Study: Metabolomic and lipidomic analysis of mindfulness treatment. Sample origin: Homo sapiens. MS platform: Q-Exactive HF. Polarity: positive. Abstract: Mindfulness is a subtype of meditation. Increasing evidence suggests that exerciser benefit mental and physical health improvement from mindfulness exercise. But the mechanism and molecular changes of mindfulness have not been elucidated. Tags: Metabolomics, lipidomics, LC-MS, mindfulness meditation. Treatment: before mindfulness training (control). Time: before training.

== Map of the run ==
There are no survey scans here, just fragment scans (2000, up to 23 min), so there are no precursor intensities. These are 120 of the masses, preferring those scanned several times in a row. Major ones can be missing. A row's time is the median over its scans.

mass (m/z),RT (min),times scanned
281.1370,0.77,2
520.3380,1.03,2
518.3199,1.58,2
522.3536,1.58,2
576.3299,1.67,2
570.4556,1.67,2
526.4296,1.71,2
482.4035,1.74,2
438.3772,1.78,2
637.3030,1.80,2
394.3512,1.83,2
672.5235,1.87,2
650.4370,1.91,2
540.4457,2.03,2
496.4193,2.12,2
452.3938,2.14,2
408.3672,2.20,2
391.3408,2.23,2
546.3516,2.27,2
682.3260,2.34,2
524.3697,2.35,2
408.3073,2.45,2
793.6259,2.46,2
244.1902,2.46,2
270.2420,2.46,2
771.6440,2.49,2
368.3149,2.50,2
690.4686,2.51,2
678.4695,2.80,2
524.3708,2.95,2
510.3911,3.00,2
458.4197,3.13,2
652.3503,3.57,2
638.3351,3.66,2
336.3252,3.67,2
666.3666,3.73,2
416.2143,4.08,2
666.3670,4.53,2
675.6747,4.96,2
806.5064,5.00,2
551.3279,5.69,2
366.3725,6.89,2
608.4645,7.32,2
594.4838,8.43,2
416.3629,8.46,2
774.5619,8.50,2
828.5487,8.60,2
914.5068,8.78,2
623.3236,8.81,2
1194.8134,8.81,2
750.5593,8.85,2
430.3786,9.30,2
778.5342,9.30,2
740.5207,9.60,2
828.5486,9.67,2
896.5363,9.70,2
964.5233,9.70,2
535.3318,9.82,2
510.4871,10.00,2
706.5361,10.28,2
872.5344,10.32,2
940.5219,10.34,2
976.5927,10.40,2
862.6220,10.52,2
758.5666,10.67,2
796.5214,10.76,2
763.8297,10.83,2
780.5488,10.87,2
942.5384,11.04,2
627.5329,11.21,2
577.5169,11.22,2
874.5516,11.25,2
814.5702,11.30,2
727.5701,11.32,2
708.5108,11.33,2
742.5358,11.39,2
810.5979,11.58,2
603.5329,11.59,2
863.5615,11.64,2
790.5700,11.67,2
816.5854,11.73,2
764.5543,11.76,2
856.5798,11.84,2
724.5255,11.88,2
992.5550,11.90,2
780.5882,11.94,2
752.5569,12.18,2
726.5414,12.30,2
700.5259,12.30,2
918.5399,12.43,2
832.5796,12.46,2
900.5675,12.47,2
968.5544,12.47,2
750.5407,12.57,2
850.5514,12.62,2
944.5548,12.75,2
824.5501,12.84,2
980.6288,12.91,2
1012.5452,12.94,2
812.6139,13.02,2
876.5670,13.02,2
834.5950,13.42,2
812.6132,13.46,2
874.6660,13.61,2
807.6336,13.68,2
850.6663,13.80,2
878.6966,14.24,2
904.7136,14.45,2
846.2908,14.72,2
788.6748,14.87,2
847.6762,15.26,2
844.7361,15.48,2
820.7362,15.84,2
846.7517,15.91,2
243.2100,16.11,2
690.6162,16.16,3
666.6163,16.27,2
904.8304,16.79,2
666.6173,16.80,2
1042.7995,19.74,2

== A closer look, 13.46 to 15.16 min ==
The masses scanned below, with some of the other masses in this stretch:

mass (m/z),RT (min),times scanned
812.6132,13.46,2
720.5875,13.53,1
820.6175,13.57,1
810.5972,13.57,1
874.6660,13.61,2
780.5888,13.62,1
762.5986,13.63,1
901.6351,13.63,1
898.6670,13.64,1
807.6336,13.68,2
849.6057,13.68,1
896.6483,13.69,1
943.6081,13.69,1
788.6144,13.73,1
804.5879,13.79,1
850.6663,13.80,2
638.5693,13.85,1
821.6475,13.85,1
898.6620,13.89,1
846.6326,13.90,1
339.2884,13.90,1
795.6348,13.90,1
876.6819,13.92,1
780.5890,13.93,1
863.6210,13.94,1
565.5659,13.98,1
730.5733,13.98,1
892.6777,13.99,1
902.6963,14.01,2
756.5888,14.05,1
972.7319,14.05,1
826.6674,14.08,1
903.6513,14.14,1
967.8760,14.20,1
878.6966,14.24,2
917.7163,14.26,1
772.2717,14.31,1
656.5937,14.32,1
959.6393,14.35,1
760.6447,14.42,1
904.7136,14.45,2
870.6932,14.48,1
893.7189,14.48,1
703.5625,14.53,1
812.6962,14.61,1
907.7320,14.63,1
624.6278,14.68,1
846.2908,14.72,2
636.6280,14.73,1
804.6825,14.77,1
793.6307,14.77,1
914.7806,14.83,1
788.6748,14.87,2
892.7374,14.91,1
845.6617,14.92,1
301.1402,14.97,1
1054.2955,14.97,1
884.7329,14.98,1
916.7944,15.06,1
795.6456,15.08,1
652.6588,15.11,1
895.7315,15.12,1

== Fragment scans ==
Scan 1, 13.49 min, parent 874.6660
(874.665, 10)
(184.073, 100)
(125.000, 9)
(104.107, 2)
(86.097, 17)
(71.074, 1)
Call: [M+H]+ of PC O-44:7, C52H92NO7P (rule-based lipid annotation).

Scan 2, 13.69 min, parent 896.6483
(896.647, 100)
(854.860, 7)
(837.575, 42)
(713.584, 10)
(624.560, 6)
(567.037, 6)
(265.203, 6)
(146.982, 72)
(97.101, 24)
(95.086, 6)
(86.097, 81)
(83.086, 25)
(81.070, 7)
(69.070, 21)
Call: Comes out with scan 1, and the two masses fit one molecule, C52H92NO7P, as [M+H]+ there and [M+Na]+ here. [M+Na]+ of PC O-44:7, C52H92NO7P. This ion alone may not settle the call. (p = 0.90)

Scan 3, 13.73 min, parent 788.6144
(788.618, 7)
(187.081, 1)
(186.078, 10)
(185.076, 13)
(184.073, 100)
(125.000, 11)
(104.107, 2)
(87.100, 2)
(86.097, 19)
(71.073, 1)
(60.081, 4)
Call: Lipid: PC 36:1 (C44H86NO8P, [M+H]+). Sum composition; the individual chains are not resolved.

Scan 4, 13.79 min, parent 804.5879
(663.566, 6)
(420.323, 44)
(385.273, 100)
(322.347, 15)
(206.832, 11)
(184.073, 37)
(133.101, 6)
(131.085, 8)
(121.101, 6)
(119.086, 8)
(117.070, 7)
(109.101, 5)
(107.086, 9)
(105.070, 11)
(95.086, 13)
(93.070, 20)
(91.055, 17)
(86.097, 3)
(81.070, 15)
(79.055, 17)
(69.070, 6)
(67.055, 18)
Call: Ion formula C47H83NO7P+; adduct and structure open. (p = 1.00) Likely class: Glycerophospholipids.

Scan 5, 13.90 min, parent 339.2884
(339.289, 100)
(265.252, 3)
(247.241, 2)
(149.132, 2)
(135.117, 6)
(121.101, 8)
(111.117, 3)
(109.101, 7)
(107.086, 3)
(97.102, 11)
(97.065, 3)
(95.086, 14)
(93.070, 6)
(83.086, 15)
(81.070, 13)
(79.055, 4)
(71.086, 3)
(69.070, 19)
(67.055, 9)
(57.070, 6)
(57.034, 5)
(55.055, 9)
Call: Ion formula C21H39O3+; adduct and structure open. Possibly formed in the source. (p = 1.00)

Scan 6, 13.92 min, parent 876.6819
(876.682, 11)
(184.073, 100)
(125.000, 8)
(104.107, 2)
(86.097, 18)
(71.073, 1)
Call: Level 3: PC O-44:6 | C52H94NO7P | [M+H]+. Only the total of carbons and double bonds is known.

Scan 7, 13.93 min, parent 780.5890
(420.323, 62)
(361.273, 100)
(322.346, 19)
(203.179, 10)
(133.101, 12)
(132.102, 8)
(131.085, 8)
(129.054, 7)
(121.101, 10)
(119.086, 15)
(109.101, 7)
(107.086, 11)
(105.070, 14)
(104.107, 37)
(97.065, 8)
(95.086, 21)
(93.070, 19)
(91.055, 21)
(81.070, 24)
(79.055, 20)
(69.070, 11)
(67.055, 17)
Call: Likely formula C45H82NO7P ([M+H]+, ion C45H83NO7P+). (p = 0.99)

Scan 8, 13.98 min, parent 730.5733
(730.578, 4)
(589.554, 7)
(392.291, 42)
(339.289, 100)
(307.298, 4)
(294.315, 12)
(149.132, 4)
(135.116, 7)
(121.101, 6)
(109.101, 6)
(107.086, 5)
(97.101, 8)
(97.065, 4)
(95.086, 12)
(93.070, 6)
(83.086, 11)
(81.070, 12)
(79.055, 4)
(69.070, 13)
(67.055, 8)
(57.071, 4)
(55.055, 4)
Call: [M+H]+ of PE O-36:2, C41H80NO7P. (p = 0.93)

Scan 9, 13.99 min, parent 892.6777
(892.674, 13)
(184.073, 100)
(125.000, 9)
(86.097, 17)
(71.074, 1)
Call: [M+H]+ of PC 44:5, C52H94NO8P. (p = 0.94)

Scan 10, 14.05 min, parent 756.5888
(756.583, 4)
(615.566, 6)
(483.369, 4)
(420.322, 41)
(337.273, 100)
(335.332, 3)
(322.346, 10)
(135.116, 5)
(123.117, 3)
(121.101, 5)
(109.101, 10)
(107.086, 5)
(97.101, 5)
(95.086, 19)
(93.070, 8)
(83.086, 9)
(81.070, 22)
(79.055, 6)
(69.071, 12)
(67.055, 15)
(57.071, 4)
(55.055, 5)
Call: [M+H]+ of PE O-38:3, C43H82NO7P. (p = 0.97)

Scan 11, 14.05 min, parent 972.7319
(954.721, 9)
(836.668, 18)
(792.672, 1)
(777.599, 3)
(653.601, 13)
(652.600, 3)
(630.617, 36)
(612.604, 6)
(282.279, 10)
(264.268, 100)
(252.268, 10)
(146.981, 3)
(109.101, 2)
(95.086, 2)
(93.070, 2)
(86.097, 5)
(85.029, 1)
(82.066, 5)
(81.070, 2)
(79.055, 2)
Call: Likely formula C54H101NO13 ([M+H]+, ion C54H102NO13+). (p = 0.96) Likely class: Sphingolipids.

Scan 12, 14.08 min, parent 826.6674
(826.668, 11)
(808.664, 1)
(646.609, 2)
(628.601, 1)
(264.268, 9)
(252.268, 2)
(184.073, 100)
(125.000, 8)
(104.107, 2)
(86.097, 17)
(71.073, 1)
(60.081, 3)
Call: [M+H]+ of PC O-40:3, C48H92NO7P (rule-based lipid annotation).

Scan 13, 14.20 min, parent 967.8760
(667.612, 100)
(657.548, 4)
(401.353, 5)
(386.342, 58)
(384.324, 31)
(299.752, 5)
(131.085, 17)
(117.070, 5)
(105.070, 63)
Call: By mass alone: 131.085 C10H11+, 117.070 C9H9+, 105.070 C8H9+. No confident formula. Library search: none.

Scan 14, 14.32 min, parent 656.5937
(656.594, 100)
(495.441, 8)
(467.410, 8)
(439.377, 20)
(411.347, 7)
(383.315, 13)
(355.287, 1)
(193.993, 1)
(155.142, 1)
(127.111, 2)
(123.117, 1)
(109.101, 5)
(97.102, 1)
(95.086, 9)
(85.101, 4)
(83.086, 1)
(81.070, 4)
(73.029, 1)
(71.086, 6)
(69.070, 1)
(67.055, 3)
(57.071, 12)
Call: [M+Na]+ of Cer 41:2;O2, C41H79NO3. This ion alone may not settle the call. (p = 0.93)

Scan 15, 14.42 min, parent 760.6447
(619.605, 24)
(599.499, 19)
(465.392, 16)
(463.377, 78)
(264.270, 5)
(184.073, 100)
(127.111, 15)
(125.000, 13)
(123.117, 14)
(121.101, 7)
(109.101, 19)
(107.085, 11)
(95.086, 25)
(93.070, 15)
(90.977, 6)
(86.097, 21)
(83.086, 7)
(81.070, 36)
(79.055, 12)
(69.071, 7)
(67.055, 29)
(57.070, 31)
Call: By mass alone: 95.086 C7H11+, 86.097 C5H12N+, 81.070 C6H9+, 67.055 C5H7+, 57.070 C4H9+. No confident formula. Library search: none.

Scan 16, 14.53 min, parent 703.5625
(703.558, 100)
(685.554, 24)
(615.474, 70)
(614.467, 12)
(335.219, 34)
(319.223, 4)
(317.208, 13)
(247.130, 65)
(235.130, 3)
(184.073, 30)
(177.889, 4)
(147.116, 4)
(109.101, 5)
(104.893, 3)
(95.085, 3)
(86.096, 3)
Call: Precursor loses H2O to 685.554. By mass alone: 109.101 C8H13+. Candidate ion formulas, none certain: C45H76NaO4+, score 0.15. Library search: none.

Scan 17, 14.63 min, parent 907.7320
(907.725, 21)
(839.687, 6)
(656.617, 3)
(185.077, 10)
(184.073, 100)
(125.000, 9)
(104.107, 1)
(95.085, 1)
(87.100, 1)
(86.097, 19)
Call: Probably PC O-46:5, C54H100NO7P, as [M+H]+. The selected precursor is its M+1 isotope peak. (p = 0.75)

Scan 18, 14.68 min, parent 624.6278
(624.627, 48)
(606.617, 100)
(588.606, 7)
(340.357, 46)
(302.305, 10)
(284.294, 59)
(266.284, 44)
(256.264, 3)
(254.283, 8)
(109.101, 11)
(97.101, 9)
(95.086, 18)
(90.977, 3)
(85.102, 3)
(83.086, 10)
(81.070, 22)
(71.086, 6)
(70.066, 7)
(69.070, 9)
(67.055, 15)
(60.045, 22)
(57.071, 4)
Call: Tentative: Cer 40:0;O2 (C40H81NO3, [M+H]+). (ceramide)

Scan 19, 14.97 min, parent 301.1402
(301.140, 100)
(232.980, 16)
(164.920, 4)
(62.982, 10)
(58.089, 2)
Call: Best ion formula, uncertain: C16H22NaO4+.

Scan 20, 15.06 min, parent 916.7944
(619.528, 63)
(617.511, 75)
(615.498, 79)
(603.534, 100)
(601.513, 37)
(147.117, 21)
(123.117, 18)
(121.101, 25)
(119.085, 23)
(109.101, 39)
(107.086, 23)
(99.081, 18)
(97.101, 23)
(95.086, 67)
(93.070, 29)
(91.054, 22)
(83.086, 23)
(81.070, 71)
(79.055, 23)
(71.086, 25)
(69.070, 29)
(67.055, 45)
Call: Best ion formula, uncertain: C57H106NO7+.

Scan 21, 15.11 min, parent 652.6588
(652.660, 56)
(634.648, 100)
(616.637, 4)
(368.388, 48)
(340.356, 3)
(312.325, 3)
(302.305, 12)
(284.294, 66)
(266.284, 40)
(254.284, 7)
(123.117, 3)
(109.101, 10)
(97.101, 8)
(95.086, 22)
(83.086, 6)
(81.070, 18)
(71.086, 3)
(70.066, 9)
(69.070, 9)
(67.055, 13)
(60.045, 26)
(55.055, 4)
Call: Level 3: C42H85NO3 | [M+H]+ | Cer 42:0;O2 or isomer. Sum composition; the individual chains are not resolved. Class: ceramide.

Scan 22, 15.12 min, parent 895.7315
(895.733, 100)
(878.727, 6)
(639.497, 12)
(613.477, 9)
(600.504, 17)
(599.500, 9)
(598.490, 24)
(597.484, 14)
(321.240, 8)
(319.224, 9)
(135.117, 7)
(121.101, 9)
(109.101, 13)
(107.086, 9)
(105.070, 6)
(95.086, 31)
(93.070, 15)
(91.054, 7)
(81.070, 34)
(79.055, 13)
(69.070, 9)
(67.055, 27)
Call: Best ion formula, uncertain: C55H100NaO7+.

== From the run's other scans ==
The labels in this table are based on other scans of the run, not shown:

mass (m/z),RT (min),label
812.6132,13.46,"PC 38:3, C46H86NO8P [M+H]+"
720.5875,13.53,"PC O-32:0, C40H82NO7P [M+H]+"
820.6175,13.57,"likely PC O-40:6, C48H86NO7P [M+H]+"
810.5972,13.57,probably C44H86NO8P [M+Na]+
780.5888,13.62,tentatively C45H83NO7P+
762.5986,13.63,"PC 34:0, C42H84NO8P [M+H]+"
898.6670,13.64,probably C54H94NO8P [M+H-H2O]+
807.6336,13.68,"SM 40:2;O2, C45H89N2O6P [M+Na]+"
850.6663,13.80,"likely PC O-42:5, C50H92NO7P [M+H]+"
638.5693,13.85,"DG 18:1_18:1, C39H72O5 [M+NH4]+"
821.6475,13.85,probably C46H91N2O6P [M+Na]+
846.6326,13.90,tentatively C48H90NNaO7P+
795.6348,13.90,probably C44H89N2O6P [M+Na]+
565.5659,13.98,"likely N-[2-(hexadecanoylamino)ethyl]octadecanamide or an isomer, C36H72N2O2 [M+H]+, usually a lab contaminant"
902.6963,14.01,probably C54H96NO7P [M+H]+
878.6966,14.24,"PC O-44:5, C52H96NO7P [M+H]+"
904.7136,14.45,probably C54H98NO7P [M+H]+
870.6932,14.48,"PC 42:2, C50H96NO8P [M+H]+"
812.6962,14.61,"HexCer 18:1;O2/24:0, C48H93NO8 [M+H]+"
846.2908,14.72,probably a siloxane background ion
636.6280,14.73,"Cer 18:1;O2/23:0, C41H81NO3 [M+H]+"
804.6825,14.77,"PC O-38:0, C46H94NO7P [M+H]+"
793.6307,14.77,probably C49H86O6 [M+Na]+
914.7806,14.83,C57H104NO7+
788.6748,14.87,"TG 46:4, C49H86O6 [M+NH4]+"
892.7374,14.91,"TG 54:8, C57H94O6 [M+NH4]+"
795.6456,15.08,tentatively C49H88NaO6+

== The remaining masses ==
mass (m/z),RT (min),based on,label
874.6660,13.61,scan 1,"PC O-44:7, C52H92NO7P [M+H]+"
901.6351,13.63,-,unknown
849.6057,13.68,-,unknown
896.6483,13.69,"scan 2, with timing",probably [M+Na]+ of the molecule that gives 874.6660 (PC O-44:7)
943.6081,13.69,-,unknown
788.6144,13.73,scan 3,"PC 36:1, C44H86NO8P [M+H]+"
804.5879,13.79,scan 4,C47H83NO7P+
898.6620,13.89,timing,probably [M+Na]+ of the molecule that gives 876.6819 (PC O-44:6)
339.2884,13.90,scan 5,C21H39O3+
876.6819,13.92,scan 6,"PC O-44:6, C52H94NO7P [M+H]+"
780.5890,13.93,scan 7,probably C45H82NO7P [M+H]+
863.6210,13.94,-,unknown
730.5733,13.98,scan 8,"PE O-36:2, C41H80NO7P [M+H]+"
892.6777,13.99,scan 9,"PC 44:5, C52H94NO8P [M+H]+"
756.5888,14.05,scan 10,"PE O-38:3, C43H82NO7P [M+H]+"
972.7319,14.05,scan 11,probably C54H101NO13 [M+H]+
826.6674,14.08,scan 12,"PC O-40:3, C48H92NO7P [M+H]+"
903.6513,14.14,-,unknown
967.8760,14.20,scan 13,unknown
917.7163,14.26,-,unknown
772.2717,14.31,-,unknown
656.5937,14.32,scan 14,"likely Cer 41:2;O2, C41H79NO3 [M+Na]+"
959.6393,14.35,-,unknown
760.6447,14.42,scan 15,unknown
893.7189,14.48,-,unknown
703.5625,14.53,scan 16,unknown
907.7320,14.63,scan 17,perhaps an isotope peak of C54H101NO7P+
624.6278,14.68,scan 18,"tentatively Cer 40:0;O2 or an isomer, C40H81NO3 [M+H]+"
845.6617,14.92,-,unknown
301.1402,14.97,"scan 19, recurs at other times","tentatively C16H22NaO4+ (perhaps background, or a peak's tail)"
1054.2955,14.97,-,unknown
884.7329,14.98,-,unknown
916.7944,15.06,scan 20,tentatively C57H106NO7+
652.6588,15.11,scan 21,"tentatively Cer 42:0;O2 or an isomer, C42H85NO3 [M+H]+"
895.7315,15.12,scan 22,tentatively C55H100NaO7+

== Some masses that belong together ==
- At 13.61 min, 2 masses probably come from one molecule, PC O-44:7 (C52H92NO7P): 874.6660 [M+H]+ and 896.6483 [M+Na]+.
- At 13.92 min, 2 masses probably come from one molecule, PC O-44:6 (C52H94NO7P): 876.6819 [M+H]+ and 898.6620 [M+Na]+.